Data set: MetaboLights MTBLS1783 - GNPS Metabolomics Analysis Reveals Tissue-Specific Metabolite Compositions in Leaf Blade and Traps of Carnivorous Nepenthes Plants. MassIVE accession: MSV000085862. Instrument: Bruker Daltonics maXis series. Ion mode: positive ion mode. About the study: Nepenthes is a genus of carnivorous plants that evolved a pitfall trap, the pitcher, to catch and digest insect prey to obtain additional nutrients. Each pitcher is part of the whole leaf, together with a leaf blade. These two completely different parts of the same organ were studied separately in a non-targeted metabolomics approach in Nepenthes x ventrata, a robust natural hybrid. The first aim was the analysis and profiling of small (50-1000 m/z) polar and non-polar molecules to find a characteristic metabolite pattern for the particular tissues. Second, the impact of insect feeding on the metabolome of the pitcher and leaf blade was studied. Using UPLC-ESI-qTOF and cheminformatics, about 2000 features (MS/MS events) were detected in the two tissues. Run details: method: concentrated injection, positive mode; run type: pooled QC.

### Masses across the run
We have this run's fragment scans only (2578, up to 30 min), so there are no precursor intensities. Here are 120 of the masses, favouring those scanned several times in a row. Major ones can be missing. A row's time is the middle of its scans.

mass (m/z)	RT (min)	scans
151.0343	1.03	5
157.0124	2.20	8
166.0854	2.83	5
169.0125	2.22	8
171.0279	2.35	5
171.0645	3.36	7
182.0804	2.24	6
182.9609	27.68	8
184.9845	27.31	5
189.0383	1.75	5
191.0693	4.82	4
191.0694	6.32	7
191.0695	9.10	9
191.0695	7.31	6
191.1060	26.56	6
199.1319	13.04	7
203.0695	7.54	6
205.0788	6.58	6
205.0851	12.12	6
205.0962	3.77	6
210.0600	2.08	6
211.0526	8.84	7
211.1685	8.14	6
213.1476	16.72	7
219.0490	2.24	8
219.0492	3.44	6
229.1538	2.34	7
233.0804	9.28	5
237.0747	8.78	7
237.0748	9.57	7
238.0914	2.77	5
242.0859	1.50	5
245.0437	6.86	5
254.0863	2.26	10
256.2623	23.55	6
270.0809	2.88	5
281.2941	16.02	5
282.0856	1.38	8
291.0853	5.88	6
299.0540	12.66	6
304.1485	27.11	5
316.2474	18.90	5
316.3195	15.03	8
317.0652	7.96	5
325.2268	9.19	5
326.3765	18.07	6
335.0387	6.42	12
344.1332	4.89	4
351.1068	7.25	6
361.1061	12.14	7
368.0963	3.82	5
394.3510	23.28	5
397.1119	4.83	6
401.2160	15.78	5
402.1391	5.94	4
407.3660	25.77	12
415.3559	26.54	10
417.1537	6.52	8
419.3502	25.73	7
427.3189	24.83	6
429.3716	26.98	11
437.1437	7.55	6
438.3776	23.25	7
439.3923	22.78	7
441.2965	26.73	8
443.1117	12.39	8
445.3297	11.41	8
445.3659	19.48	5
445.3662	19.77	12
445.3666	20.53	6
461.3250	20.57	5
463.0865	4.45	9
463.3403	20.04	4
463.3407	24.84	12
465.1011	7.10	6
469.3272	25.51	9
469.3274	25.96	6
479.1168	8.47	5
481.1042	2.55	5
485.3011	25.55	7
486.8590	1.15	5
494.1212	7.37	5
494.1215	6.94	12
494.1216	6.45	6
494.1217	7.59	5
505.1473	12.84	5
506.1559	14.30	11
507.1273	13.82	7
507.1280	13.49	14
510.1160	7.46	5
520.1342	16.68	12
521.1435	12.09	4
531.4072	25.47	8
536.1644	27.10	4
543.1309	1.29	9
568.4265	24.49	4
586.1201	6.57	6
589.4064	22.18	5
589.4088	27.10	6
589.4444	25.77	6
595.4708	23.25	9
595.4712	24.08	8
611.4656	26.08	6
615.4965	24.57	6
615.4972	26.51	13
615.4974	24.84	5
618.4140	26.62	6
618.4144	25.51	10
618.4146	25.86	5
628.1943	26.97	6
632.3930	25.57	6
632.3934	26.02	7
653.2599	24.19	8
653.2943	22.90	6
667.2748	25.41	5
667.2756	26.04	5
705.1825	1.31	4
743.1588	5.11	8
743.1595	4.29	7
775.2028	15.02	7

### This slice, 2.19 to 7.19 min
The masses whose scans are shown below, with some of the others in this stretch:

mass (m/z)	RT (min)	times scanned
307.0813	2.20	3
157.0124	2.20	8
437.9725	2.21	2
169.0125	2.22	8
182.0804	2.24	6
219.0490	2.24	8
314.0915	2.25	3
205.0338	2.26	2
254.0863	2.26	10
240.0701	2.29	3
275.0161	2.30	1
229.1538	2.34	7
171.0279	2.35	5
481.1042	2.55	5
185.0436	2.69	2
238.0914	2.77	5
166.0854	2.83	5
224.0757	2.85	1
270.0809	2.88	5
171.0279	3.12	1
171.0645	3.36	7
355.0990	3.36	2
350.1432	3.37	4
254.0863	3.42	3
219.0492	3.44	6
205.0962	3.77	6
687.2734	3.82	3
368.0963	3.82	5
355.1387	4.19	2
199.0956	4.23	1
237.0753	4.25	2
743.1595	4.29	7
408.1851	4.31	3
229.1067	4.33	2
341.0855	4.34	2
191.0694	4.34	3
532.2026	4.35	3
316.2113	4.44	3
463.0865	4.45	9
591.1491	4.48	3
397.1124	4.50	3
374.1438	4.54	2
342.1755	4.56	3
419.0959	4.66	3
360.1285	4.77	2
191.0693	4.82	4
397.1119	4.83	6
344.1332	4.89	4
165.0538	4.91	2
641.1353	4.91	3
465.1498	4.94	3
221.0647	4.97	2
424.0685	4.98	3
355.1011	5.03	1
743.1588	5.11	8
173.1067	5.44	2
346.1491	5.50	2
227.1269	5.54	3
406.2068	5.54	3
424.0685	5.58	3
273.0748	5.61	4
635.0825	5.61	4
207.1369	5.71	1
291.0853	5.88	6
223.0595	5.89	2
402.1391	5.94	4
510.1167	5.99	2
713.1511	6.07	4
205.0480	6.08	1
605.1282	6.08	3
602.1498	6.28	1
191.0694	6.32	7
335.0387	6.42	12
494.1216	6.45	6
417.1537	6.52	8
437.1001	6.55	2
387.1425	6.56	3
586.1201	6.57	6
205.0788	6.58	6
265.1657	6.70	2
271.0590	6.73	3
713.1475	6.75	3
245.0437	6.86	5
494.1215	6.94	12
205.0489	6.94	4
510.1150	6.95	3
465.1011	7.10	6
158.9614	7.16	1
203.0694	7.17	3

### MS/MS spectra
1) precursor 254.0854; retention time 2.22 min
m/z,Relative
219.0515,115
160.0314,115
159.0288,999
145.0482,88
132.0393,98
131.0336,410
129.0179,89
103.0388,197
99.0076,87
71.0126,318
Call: C8H16NO8+; most likely C8H12O8 as [M+NH4]+. No structure assigned. Estimated probability 0.94.
Peak assignments: 71.0126: C3H3O2+; 99.0076: C4H3O3+; 103.0388: C4H7O3+; 129.0179: C5H5O4+; 131.0336: C5H7O4+; 159.0288: C6H7O5+
Structure candidates for C8H12O8 [M+NH4]+, most likely first: COC(=O)C(O)C(O)(CC(=O)O)C(=O)OC 0.11; COC(=O)C1OC(O)C(O)OC1C(=O)OC (in silico) 0.04; not listed 0.85

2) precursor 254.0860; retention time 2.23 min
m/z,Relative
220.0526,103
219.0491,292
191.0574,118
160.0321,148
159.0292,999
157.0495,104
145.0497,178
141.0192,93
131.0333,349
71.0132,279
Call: C8H16NO8+; most likely C8H12O8 as [M+NH4]+. No structure assigned. Estimated probability 0.95.
Peak assignments: 71.0132: C3H3O2+; 131.0333: C5H7O4+; 145.0497: C6H9O4+; 157.0495: C7H9O4+; 159.0292: C6H7O5+; 219.0491: C8H11O7+
Structure candidates for C8H12O8 [M+NH4]+, most likely first: COC(=O)C(O)C(O)(CC(=O)O)C(=O)OC 0.11; COC(=O)C1OC(O)C(O)OC1C(=O)OC (in silico) 0.04; not listed 0.85

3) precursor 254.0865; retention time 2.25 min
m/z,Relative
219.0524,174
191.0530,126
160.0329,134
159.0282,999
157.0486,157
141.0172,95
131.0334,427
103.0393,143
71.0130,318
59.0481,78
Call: C8H16NO8+; most likely C8H12O8 as [M+NH4]+. No structure assigned. Estimated probability 0.96.
Peak assignments: 59.0481: C3H7O+; 71.0130: C3H3O2+; 103.0393: C4H7O3+; 131.0334: C5H7O4+; 141.0172: C6H5O4+; 157.0486: C7H9O4+; 159.0282: C6H7O5+
Structure candidates for C8H12O8 [M+NH4]+, most likely first: COC(=O)C(O)C(O)(CC(=O)O)C(=O)OC 0.11; COC(=O)C1OC(O)C(O)OC1C(=O)OC (in silico) 0.04; not listed 0.85

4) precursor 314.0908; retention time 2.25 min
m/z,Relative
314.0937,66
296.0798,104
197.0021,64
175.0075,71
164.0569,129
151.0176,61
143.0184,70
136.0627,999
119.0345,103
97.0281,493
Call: Likely 5'-Deoxy-5'-(methylsulfinyl)adenosine, C[S+]([O-])CC1OC(n2cnc3c(N)ncnc32)C(O)C1O (C11H15N5O4S, [M+H]+). Estimated probability 0.76.
Peak assignments: 97.0281: C5H5O2+; 136.0627: C7H8N2O+•; 164.0569: C6H6N5O+; 197.0021: C7H5N2O3S+; 296.0798: C11H14N5O3S+; 314.0937: C11H16N5O4S+ precursor
Structure candidates for C11H15N5O4S [M+H]+, most likely first: 5'-Deoxy-5'-(methylsulfinyl)adenosine, C[S+]([O-])CC1OC(n2cnc3c(N)ncnc32)C(O)C1O 0.76; not listed 0.24

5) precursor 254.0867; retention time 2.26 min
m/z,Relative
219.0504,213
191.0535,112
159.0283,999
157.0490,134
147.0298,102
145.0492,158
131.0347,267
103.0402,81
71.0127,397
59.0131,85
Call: C8H16NO8+; most likely C8H12O8 as [M+NH4]+. No structure assigned. Estimated probability 0.97.
Peak assignments: 59.0131: C2H3O2+; 71.0127: C3H3O2+; 145.0492: C6H9O4+; 157.0490: C7H9O4+; 159.0283: C6H7O5+; 219.0504: C8H11O7+
Structure candidates for C8H12O8 [M+NH4]+, most likely first: COC(=O)C(O)C(O)(CC(=O)O)C(=O)OC 0.11; COC(=O)C1OC(O)C(O)OC1C(=O)OC (in silico) 0.04; not listed 0.85

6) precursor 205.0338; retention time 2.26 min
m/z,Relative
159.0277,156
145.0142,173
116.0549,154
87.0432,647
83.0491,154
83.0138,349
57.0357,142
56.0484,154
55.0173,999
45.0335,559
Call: Ion formula probably C7H9O7+. Estimated probability 0.89.
Peak assignments: 45.0335: C2H5O+; 55.0173: C3H3O+; 83.0491: C5H7O+; 87.0432: C4H7O2+; 159.0277: C6H7O5+

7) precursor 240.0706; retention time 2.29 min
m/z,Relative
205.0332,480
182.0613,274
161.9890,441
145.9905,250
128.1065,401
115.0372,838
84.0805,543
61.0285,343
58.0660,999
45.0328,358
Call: Losses from the precursor: H2O + NH3 to 205.0332. Small ions: 61.0285 C2H5O2+.

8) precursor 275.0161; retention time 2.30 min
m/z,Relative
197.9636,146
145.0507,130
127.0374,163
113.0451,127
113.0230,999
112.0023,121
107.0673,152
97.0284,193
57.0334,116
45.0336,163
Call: Elutes with scan 1, and the two masses fit one molecule, C8H12O8, as [M+NH4]+ there and [M+K]+ here. Without that clue: Small ions: 113.0230 C5H5O3+, 112.0023 C4H2NO3+, 97.0284 C5H5O2+, 57.0334 C3H5O+, 45.0336 C2H5O+.

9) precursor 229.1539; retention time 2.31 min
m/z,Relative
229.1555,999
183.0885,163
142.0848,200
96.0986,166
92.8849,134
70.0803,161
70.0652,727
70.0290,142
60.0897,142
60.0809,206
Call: Ion formula probably C11H21N2O3+.

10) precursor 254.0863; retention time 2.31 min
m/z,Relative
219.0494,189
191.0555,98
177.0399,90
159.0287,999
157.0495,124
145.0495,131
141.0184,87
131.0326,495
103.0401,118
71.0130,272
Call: C8H16NO8+; most likely C8H12O8 as [M+NH4]+. No structure assigned. Estimated probability 0.97.
Peak assignments: 71.0130: C3H3O2+; 141.0184: C6H5O4+; 145.0495: C6H9O4+; 157.0495: C7H9O4+; 159.0287: C6H7O5+; 177.0399: C6H9O6+; 191.0555: C7H11O6+; 219.0494: C8H11O7+
Structure candidates for C8H12O8 [M+NH4]+, most likely first: COC(=O)C(O)C(O)(CC(=O)O)C(=O)OC 0.11; COC(=O)C1OC(O)C(O)OC1C(=O)OC (in silico) 0.04; not listed 0.85

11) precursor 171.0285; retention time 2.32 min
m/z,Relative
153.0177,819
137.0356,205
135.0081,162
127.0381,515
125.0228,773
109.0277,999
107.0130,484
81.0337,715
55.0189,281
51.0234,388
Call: Gallic acid, O=C(O)c1cc(O)c(O)c(O)c1; C7H6O5, [M+H]+. No standard was run. Estimated probability 0.94. Class: Benzene and substituted derivatives.
Peak assignments: 51.0234: C4H3+; 81.0337: C5H5O+; 109.0277: C6H5O2+; 125.0228: C6H5O3+; 127.0381: C6H7O3+; 153.0177: C7H5O4+
Structure candidates for C7H6O5 [M+H]+, most likely first: Gallic acid, O=C(O)c1cc(O)c(O)c(O)c1 0.94; not listed 0.06

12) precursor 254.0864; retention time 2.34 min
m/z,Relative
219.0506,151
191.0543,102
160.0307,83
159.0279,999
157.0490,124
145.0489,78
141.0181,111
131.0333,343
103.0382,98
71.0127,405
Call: C8H16NO8+; most likely C8H12O8 as [M+NH4]+. No structure assigned. Estimated probability 0.98.
Peak assignments: 71.0127: C3H3O2+; 103.0382: C4H7O3+; 131.0333: C5H7O4+; 141.0181: C6H5O4+; 145.0489: C6H9O4+; 157.0490: C7H9O4+; 159.0279: C6H7O5+; 191.0543: C7H11O6+
Structure candidates for C8H12O8 [M+NH4]+, most likely first: COC(=O)C(O)C(O)(CC(=O)O)C(=O)OC 0.11; COC(=O)C1OC(O)C(O)OC1C(=O)OC (in silico) 0.04; not listed 0.85

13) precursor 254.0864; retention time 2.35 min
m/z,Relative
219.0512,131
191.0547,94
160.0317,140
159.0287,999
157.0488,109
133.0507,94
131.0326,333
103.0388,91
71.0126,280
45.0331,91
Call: C8H16NO8+; most likely C8H12O8 as [M+NH4]+. No structure assigned. Estimated probability 0.97.
Peak assignments: 45.0331: C2H5O+; 71.0126: C3H3O2+; 103.0388: C4H7O3+; 157.0488: C7H9O4+; 159.0287: C6H7O5+; 191.0547: C7H11O6+
Structure candidates for C8H12O8 [M+NH4]+, most likely first: COC(=O)C(O)C(O)(CC(=O)O)C(=O)OC 0.11; COC(=O)C1OC(O)C(O)OC1C(=O)OC (in silico) 0.04; not listed 0.85

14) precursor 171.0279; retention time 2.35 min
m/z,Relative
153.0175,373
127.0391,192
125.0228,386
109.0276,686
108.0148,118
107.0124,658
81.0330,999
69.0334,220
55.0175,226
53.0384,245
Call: Gallic acid, O=C(O)c1cc(O)c(O)c(O)c1; C7H6O5, [M+H]+. No standard was run. Estimated probability 0.95.
Peak assignments: 53.0384: C4H5+; 55.0175: C3H3O+; 69.0334: C4H5O+; 81.0330: C5H5O+; 109.0276: C6H5O2+; 125.0228: C6H5O3+; 127.0391: C6H7O3+; 153.0175: C7H5O4+
Structure candidates for C7H6O5 [M+H]+, most likely first: Gallic acid, O=C(O)c1cc(O)c(O)c(O)c1 0.95; not listed 0.05

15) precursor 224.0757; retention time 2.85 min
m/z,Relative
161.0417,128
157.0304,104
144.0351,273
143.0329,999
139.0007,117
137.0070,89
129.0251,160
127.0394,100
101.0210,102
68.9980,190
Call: Composition C7H14NO7+; not identified further. Estimated probability 0.94.
Peak assignments: 127.0394: C6H7O3+; 137.0070: C3H5O6+; 143.0329: C6H7O4+
Structure candidates for C7H10O7 [M+NH4]+, most likely first: 3-Hydroxy-3-(methoxycarbonyl)pentanedioic acid, COC(=O)C(O)(CC(=O)O)CC(=O)O 0.16; not listed 0.84

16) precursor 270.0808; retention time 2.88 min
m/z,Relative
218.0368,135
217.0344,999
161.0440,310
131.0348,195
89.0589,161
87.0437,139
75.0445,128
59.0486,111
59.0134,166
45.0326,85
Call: C8H16NO9+; most likely C8H12O9 as [M+NH4]+. No structure assigned. Estimated probability 0.90.
Peak assignments: 45.0326: C2H5O+; 59.0134: C2H3O2+; 59.0486: C3H7O+; 75.0445: C3H7O2+; 87.0437: C4H7O2+; 89.0589: C4H9O2+; 161.0440: C6H9O5+; 217.0344: C8H9O7+

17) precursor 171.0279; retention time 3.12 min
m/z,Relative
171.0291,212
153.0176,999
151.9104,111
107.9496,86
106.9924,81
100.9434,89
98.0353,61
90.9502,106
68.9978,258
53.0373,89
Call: C7H7O5+; most likely C7H6O5 as [M+H]+. No structure assigned. Estimated probability 0.97.
Peak assignments: 68.9978: C3HO2+; 153.0176: C7H5O4+; 171.0291: C7H7O5+ precursor
Structure candidates for C7H6O5 [M+H]+, most likely first: Phloroglucinol carboxylic acid, O=C(O)c1c(O)cc(O)cc1O 0.35; Gallic acid, O=C(O)c1cc(O)c(O)c(O)c1 0.05; not listed 0.60

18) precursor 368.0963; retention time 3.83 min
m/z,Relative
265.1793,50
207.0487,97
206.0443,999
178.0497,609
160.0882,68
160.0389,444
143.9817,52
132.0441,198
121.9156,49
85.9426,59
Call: C16H18NO9+; most likely C16H17NO9 as [M+H]+. No structure assigned. Estimated probability 0.95.
Peak assignments: 132.0441: C8H6NO+; 160.0389: C9H6NO2+; 178.0497: C9H8NO3+; 206.0443: C10H8NO4+
Structure candidates for C16H17NO9 [M+H]+, most likely first: Xanthurenate-8-O-glucoside, O=C(O)c1cc(O)c2cccc(OC3OC(CO)C(O)C(O)C3O)c2n1 0.16; not listed 0.84

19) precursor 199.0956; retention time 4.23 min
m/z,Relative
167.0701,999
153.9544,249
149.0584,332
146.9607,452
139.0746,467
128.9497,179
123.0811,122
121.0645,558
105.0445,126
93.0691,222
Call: C10H15O4+; most likely C10H14O4 as [M+H]+. No structure assigned. Estimated probability 0.93.
Peak assignments: 93.0691: C7H9+; 121.0645: C8H9O+; 123.0811: C8H11O+; 139.0746: C8H11O2+; 149.0584: C9H9O2+; 167.0701: C9H11O3+

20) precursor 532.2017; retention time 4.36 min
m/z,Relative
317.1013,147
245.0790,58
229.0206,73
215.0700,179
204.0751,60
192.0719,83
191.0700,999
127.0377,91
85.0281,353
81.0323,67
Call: C23H34NO13+; most likely C23H30O13 as [M+NH4]+. No structure assigned. Estimated probability 0.91. Class: Organooxygen compounds.
Peak assignments: 85.0281: C4H5O2+; 191.0700: C11H11O3+; 215.0700: C13H11O3+

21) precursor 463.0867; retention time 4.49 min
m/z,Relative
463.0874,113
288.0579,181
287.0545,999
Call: Composition C21H19O12+; not identified further. Estimated probability 0.99.
Peak assignments: 287.0545: C15H11O6+; 463.0874: C21H19O12+ precursor
Structure candidates, most likely first: O=C(O)C1OC(Oc2cc3c(O)cc(O)cc3[o+]c2-c2ccc(O)c(O)c2)C(O)C(O)C1O as [M]+ 0.10; O=C(O)C1OC(Oc2cc(O)c3cc(O)c(-c4ccc(O)c(O)c4)[o+]c3c2)C(O)C(O)C1O as [M]+ 0.05; Luteolin 7-glucuronide, O=C(O)C1OC(Oc2cc(O)c3c(=O)cc(-c4ccc(O)c(O)c4)oc3c2)C(O)C(O)C1O as [M+H]+ 0.04; not listed 0.81

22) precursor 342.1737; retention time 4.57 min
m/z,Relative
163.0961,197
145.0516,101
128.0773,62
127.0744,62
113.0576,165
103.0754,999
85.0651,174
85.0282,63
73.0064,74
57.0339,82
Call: C13H28NO9+; most likely C13H24O9 as [M+NH4]+. No structure assigned. Estimated probability 0.95.
Peak assignments: 57.0339: C3H5O+; 85.0282: C4H5O2+; 85.0651: C5H9O+; 103.0754: C5H11O2+; 127.0744: C7H11O2+; 163.0961: C7H15O4+

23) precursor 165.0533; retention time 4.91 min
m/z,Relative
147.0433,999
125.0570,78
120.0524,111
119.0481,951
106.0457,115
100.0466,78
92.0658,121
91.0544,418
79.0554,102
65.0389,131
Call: Composition C9H9O3+; not identified further. Estimated probability 1.00.
Peak assignments: 65.0389: C5H5+; 91.0544: C7H7+; 119.0481: C8H7O+; 147.0433: C9H7O2+

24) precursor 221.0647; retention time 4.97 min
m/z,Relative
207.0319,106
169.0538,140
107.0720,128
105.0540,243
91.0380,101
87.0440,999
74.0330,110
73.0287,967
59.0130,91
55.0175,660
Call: C8H13O7+; most likely C8H12O7 as [M+H]+. No structure assigned. Estimated probability 0.95.
Peak assignments: 55.0175: C3H3O+; 59.0130: C2H3O2+; 73.0287: C3H5O2+; 87.0440: C4H7O2+; 91.0380: C3H7O3+; 105.0540: C4H9O3+

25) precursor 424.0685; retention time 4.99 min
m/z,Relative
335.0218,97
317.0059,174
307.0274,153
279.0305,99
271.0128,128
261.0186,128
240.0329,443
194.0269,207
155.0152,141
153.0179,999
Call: C18H18NO9S+; most likely C18H17NO9S as [M+H]+. No structure assigned. Estimated probability 0.92.
Peak assignments: 153.0179: C7H5O4+; 155.0152: C7H7O2S+; 194.0269: C9H8NO2S+; 240.0329: C10H10NO4S+; 307.0274: C14H11O6S+; 335.0218: C15H11O7S+
Structure candidates for C18H17NO9S [M+H]+, most likely first: NC(CSc1c(C2Oc3cc(O)cc(O)c3C(=O)C2O)ccc(O)c1O)C(=O)O (in silico) 0.11; NC(CSc1cc(C2Oc3cc(O)cc(O)c3C(=O)C2O)cc(O)c1O)C(=O)O (in silico) 0.03; not listed 0.86

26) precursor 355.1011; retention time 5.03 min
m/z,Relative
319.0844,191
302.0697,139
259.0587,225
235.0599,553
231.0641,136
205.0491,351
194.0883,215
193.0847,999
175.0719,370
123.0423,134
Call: C16H19O9+; most likely C16H18O9 as [M+H]+. No structure assigned. Estimated probability 0.94.
Peak assignments: 193.0847: C11H13O3+; 205.0491: C11H9O4+; 231.0641: C13H11O4+; 235.0599: C12H11O5+; 259.0587: C14H11O5+
Structure candidates for C16H18O9 [M+H]+, most likely first: Biflorin, Cc1cc(=O)c2c(O)c(C3OC(CO)C(O)C(O)C3O)c(O)cc2o1 0.47; Cc1cc(=O)oc2cc(O)c(C3OC(CO)C(O)C(O)C3O)c(O)c12 (in silico) 0.05; COc1ccc2c(O)c(C3OC(CO)C(O)C(O)C3O)c(=O)oc2c1 0.04; Isobiflorin, Cc1cc(=O)c2c(O)cc(O)c(C3OC(CO)C(O)C(O)C3O)c2o1 0.04; not listed 0.40

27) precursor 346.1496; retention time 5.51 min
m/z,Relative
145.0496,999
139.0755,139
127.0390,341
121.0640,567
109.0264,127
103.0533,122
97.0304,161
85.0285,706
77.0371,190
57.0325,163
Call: C15H24NO8+; most likely C15H20O8 as [M+NH4]+. No structure assigned. Estimated probability 0.95.
Peak assignments: 57.0325: C3H5O+; 85.0285: C4H5O2+; 103.0533: C8H7+; 121.0640: C8H9O+; 127.0390: C6H7O3+; 139.0755: C8H11O2+; 145.0496: C6H9O4+
Structure candidates for C15H20O8 [M+NH4]+, most likely first: 3-phenyllactyl-glucose, O=C(OC1OC(CO)C(O)C(O)C1O)C(O)Cc1ccccc1 0.14; O=C(O)C(Cc1ccccc1)OC1OC(CO)C(O)C(O)C1O (in silico) 0.06; O=C(O)C(COC1OC(CO)C(O)C(O)C1O)c1ccccc1 0.03; not listed 0.77

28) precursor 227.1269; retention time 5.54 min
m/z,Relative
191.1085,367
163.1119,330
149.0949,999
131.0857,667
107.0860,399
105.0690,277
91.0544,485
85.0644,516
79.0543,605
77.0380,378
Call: C12H19O4+; most likely C12H18O4 as [M+H]+. No structure assigned. Estimated probability 0.93.
Peak assignments: 77.0380: C6H5+; 79.0543: C6H7+; 85.0644: C5H9O+; 91.0544: C7H7+; 105.0690: C8H9+; 107.0860: C8H11+; 131.0857: C10H11+; 149.0949: C10H13O+; 163.1119: C11H15O+
Structure candidates for C12H18O4 [M+H]+, most likely first: 12-hydroxyjasmonic acid, O=C(O)CC1CCC(=O)C1CC=CCCO 0.44; 4'-hydroxyjasmonic acid, CC(O)C=CCC1C(=O)CCC1CC(=O)O 0.08; 8-hydroxyjasmonic acid, CCC=CC(O)C1C(=O)CCC1CC(=O)O 0.04; not listed 0.44

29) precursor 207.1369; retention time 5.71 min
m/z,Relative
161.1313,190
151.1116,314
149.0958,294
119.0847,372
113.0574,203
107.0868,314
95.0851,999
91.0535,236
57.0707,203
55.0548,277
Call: Composition C13H19O2+; not identified further. Estimated probability 0.99.
Peak assignments: 55.0548: C4H7+; 57.0707: C4H9+; 91.0535: C7H7+; 95.0851: C7H11+; 119.0847: C9H11+; 149.0958: C10H13O+; 151.1116: C10H15O+; 161.1313: C12H17+

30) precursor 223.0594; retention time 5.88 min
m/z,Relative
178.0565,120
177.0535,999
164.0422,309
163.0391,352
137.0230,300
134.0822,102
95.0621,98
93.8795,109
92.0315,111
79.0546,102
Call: Composition C11H11O5+; not identified further. Estimated probability 0.99.
Peak assignments: 79.0546: C6H7+; 137.0230: C7H5O3+; 163.0391: C9H7O3+; 177.0535: C10H9O3+

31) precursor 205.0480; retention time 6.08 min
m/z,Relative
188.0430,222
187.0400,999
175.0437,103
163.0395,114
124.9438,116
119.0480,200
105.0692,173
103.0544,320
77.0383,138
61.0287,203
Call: Composition C11H9O4+; not identified further. A better scan would help confirm this.

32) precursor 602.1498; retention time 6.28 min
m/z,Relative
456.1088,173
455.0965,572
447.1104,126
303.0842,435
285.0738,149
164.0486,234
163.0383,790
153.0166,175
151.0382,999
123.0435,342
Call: Small ions: 151.0382 C8H7O3+, 123.0435 C7H7O2+.

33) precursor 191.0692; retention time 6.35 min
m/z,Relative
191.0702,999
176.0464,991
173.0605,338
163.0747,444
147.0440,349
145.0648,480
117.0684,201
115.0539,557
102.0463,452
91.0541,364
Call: Composition C11H11O3+; not identified further. Estimated probability 1.00.
Peak assignments: 91.0541: C7H7+; 102.0463: C8H6+•; 115.0539: C9H7+; 145.0648: C10H9O+; 147.0440: C9H7O2+; 163.0747: C10H11O2+; 176.0464: C10H8O3+•; 191.0702: C11H11O3+ precursor

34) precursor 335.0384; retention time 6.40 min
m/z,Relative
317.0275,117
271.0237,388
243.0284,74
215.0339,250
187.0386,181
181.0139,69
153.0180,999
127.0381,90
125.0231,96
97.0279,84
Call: Composition C15H11O9+; not identified further. Estimated probability 1.00.
Peak assignments: 97.0279: C5H5O2+; 125.0231: C6H5O3+; 153.0180: C7H5O4+; 187.0386: C11H7O3+; 215.0339: C12H7O4+; 243.0284: C13H7O5+; 317.0275: C15H9O8+

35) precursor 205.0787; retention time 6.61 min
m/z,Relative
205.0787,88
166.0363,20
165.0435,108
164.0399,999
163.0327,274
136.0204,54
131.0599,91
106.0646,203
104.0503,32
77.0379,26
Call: C11H13N2S+; most likely C11H12N2S as [M+H]+. No structure assigned. Estimated probability 0.98.
Peak assignments: 106.0646: C7H8N+; 131.0599: C8H7N2+; 136.0204: C7H6NS+; 163.0327: C8H7N2S+; 164.0399: C8H8N2S+•; 205.0787: C11H13N2S+ precursor
Structure candidates for C11H12N2S [M+H]+, most likely first: 6-methyl-2-prop-2-enylsulfanyl-1H-benzimidazole, C=CCSc1nc2ccc(C)cc2[nH]1 0.38; 4-methyl-2-prop-2-enylsulfanyl-1H-benzimidazole, C=CCSc1nc2c(C)cccc2[nH]1 0.04; not listed 0.58

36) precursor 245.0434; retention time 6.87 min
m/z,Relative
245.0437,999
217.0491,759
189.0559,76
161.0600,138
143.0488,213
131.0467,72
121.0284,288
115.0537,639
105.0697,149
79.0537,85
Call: Composition C13H9O5+; not identified further. May be an in-source fragment. Estimated probability 1.00.
Peak assignments: 115.0537: C9H7+; 121.0284: C7H5O2+; 143.0488: C10H7O+; 161.0600: C10H9O2+; 217.0491: C12H9O4+; 245.0437: C13H9O5+ precursor

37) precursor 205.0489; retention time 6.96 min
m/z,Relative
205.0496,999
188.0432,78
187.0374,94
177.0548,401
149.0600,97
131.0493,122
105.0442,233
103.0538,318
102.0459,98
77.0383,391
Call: Composition C11H9O4+; not identified further. Estimated probability 0.99.
Peak assignments: 77.0383: C6H5+; 102.0459: C8H6+•; 103.0538: C8H7+; 131.0493: C9H7O+; 149.0600: C9H9O2+; 177.0548: C10H9O3+; 205.0496: C11H9O4+ precursor

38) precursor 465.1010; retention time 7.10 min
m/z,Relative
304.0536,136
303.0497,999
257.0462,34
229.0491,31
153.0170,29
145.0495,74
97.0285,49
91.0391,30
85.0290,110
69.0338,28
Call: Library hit: Hyperoside; C21H20O12; [M+H]+; O=c1c(OC2OC(CO)C(O)C(O)C2O)c(-c2ccc(O)c(O)c2)oc2cc(O)cc(O)c12. The isomer Isoquercitroside (O=c1c(OC2OC(C(O)CO)C(O)C2O)c(-c2ccc(O)c(O)c2)oc2cc(O)cc(O)c12) fits about as well.
Peak assignments: 69.0338: C4H5O+; 85.0290: C4H5O2+; 91.0391: C3H7O3+; 97.0285: C5H5O2+; 145.0495: C6H9O4+; 153.0170: C7H5O4+; 229.0491: C13H9O4+; 303.0497: C15H11O7+

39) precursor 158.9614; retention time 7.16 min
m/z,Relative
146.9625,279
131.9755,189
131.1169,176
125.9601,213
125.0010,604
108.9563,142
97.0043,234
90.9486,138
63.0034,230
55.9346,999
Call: No annotation.

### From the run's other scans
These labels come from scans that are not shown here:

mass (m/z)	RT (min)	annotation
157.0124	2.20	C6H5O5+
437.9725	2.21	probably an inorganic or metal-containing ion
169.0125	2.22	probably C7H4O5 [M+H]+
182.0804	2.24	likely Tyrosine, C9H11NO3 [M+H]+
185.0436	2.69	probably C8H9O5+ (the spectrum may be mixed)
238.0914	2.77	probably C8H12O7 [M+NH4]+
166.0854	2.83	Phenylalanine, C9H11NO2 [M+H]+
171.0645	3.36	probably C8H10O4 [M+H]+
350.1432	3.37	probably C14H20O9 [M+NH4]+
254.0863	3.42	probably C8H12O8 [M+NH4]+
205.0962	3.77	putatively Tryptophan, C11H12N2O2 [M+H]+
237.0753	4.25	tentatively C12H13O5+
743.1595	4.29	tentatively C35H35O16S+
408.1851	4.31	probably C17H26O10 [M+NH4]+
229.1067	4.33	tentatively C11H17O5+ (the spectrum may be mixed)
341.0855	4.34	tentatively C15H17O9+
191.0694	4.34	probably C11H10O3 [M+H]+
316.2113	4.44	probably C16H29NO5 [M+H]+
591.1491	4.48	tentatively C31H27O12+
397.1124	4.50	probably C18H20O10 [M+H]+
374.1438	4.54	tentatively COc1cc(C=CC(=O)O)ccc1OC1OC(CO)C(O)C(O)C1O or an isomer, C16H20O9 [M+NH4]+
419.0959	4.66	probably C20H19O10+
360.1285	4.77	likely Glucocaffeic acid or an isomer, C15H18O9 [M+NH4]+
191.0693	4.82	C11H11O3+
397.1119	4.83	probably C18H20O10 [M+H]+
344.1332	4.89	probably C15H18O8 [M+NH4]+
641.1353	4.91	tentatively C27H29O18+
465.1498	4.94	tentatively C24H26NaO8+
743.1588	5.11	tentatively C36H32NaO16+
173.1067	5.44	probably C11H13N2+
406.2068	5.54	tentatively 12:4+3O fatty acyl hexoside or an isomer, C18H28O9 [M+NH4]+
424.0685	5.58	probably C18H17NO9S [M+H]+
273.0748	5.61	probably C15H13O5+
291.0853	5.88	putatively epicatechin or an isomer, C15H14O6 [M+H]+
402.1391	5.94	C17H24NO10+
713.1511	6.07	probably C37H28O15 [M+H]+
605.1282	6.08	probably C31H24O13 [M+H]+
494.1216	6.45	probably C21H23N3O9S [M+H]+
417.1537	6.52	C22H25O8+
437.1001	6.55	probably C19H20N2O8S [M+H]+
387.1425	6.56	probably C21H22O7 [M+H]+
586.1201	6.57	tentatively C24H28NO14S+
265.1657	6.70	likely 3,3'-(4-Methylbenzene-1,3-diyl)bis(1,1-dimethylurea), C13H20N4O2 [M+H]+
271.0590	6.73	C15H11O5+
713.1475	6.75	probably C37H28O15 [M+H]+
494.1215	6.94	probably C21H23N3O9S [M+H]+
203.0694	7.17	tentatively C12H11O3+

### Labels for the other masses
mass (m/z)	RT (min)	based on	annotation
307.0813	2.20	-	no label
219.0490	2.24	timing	probably [M+H-H2O]+ of the molecule that gives 254.0863 (C8H12O8)
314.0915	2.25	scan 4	likely 5'-Deoxy-5'-(methylsulfinyl)adenosine, C11H15N5O4S [M+H]+
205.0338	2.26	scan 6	tentatively C7H9O7+
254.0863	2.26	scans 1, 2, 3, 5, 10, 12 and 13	probably C8H12O8 [M+NH4]+
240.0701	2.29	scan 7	no label
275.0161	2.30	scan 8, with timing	probably [M+K]+ of the molecule that gives 254.0863 (C8H12O8)
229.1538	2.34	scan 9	tentatively C11H21N2O3+
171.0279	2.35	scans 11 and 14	Gallic acid, C7H6O5 [M+H]+
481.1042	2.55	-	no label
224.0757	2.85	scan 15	C7H14NO7+
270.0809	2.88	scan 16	probably C8H12O9 [M+NH4]+
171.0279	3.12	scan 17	probably C7H6O5 [M+H]+
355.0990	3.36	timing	probably [M+Na]+ of the molecule that gives 350.1432 (C14H20O9)
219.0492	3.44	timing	probably [M+H-H2O]+ of the molecule that gives 254.0863 (C8H12O8)
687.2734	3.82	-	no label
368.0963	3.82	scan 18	probably C16H17NO9 [M+H]+
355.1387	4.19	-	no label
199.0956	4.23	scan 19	probably C10H14O4 [M+H]+
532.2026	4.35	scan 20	probably C23H30O13 [M+NH4]+
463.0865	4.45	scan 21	C21H19O12+
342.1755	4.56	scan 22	probably C13H24O9 [M+NH4]+
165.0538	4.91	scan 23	C9H9O3+
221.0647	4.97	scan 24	probably C8H12O7 [M+H]+
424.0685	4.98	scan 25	probably C18H17NO9S [M+H]+
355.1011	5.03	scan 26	probably C16H18O9 [M+H]+
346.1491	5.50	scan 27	probably C15H20O8 [M+NH4]+
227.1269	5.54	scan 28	probably C12H18O4 [M+H]+
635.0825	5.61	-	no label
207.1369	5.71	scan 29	C13H19O2+
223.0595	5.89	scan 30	C11H11O5+
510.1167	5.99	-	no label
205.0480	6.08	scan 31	probably C11H9O4+
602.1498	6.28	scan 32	no label
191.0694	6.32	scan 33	C11H11O3+
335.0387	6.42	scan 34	C15H11O9+
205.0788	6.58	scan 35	probably C11H12N2S [M+H]+
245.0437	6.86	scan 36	C13H9O5+
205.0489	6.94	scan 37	C11H9O4+
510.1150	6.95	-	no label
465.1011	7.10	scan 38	putatively Hyperoside or an isomer, C21H20O12 [M+H]+
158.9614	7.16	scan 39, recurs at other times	no label (perhaps background, or a peak's tail)

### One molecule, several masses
- At 2.26 min, 3 masses probably come from one molecule, C8H12O8: 254.0863 [M+NH4]+, 275.0161 [M+K]+ and 219.0490 [M+H-H2O]+.
- At 3.37 min, 2 masses probably come from one molecule, C14H20O9: 350.1432 [M+NH4]+ and 355.0990 [M+Na]+.
- At 3.42 min, 2 masses probably come from one molecule, C8H12O8: 254.0863 [M+NH4]+ and 219.0492 [M+H-H2O]+.